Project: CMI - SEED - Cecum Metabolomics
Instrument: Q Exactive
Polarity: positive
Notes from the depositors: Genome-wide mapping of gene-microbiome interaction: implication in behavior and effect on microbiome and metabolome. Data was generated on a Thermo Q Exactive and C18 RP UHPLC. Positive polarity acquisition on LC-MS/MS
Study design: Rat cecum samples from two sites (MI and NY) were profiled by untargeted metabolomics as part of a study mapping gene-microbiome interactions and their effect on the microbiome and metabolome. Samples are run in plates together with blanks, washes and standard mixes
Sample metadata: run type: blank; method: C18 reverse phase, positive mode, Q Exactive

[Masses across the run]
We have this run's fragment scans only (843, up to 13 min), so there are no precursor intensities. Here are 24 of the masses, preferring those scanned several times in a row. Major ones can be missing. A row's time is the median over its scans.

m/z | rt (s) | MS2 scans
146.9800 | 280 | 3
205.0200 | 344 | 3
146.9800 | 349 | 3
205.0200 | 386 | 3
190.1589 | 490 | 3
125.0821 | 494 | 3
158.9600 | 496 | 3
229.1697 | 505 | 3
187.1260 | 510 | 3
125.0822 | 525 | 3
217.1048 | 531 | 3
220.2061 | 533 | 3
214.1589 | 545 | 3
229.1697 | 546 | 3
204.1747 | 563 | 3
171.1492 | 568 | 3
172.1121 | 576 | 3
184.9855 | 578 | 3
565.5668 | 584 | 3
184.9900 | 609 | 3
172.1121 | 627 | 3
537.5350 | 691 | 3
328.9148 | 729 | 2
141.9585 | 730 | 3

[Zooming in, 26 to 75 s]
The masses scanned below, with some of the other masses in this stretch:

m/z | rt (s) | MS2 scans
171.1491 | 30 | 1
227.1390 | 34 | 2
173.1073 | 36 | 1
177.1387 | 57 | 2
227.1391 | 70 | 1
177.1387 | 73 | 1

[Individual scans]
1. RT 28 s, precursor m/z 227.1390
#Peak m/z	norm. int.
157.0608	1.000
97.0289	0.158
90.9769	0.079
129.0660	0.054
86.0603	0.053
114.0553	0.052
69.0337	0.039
Ion C11H19N2O3+, likely [M+H]+ of C11H18N2O3; structure open. Estimated probability 1.00.
Peak assignments:
- m/z 86.0603 C4H8NO+
- m/z 97.0289 C5H5O2+
- m/z 114.0553 C5H8NO2+
- m/z 129.0660 C5H9N2O2+ (C6H10O lost)
- m/z 157.0608 C6H9N2O3+ (C5H10 lost)

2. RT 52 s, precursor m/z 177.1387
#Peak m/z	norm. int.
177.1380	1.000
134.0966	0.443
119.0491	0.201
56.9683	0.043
Ion C11H17N2+, likely [M+H]+ of C11H16N2; structure open. Estimated probability 0.91.
Peak assignments:
- m/z 134.0966 C9H12N+ (C2H5N lost)
- m/z 177.1380 precursor

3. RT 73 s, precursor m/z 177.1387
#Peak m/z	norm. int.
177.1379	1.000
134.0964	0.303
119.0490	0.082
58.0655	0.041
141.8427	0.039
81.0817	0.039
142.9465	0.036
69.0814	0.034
Ion formula C11H17N2+; adduct and structure open. Estimated probability 1.00.
Peak assignments:
- m/z 58.0655 C3H8N+
- m/z 134.0964 C9H12N+ (C2H5N lost)
- m/z 177.1379 precursor
Ranked candidates for C11H16N2 [M+H]+:
- 15% 1-methyl-3-phenylpiperazine, CN1CCNC(c2ccccc2)C1
- 10% 1-(3-Methylphenyl)piperazine, Cc1cccc(N2CCNCC2)c1
- 3% 1-(4-methylphenyl)piperazine, Cc1ccc(N2CCNCC2)cc1
- 72% not listed

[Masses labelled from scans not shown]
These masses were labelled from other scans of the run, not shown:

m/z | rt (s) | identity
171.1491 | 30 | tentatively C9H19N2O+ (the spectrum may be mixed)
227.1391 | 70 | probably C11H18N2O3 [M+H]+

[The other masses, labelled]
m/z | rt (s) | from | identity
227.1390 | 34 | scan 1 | probably C11H18N2O3 [M+H]+
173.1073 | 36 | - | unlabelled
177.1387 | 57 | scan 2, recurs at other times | probably C11H16N2 [M+H]+ (perhaps background, or a peak's tail)
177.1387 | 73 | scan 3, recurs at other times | C11H17N2+ (perhaps background, or a peak's tail)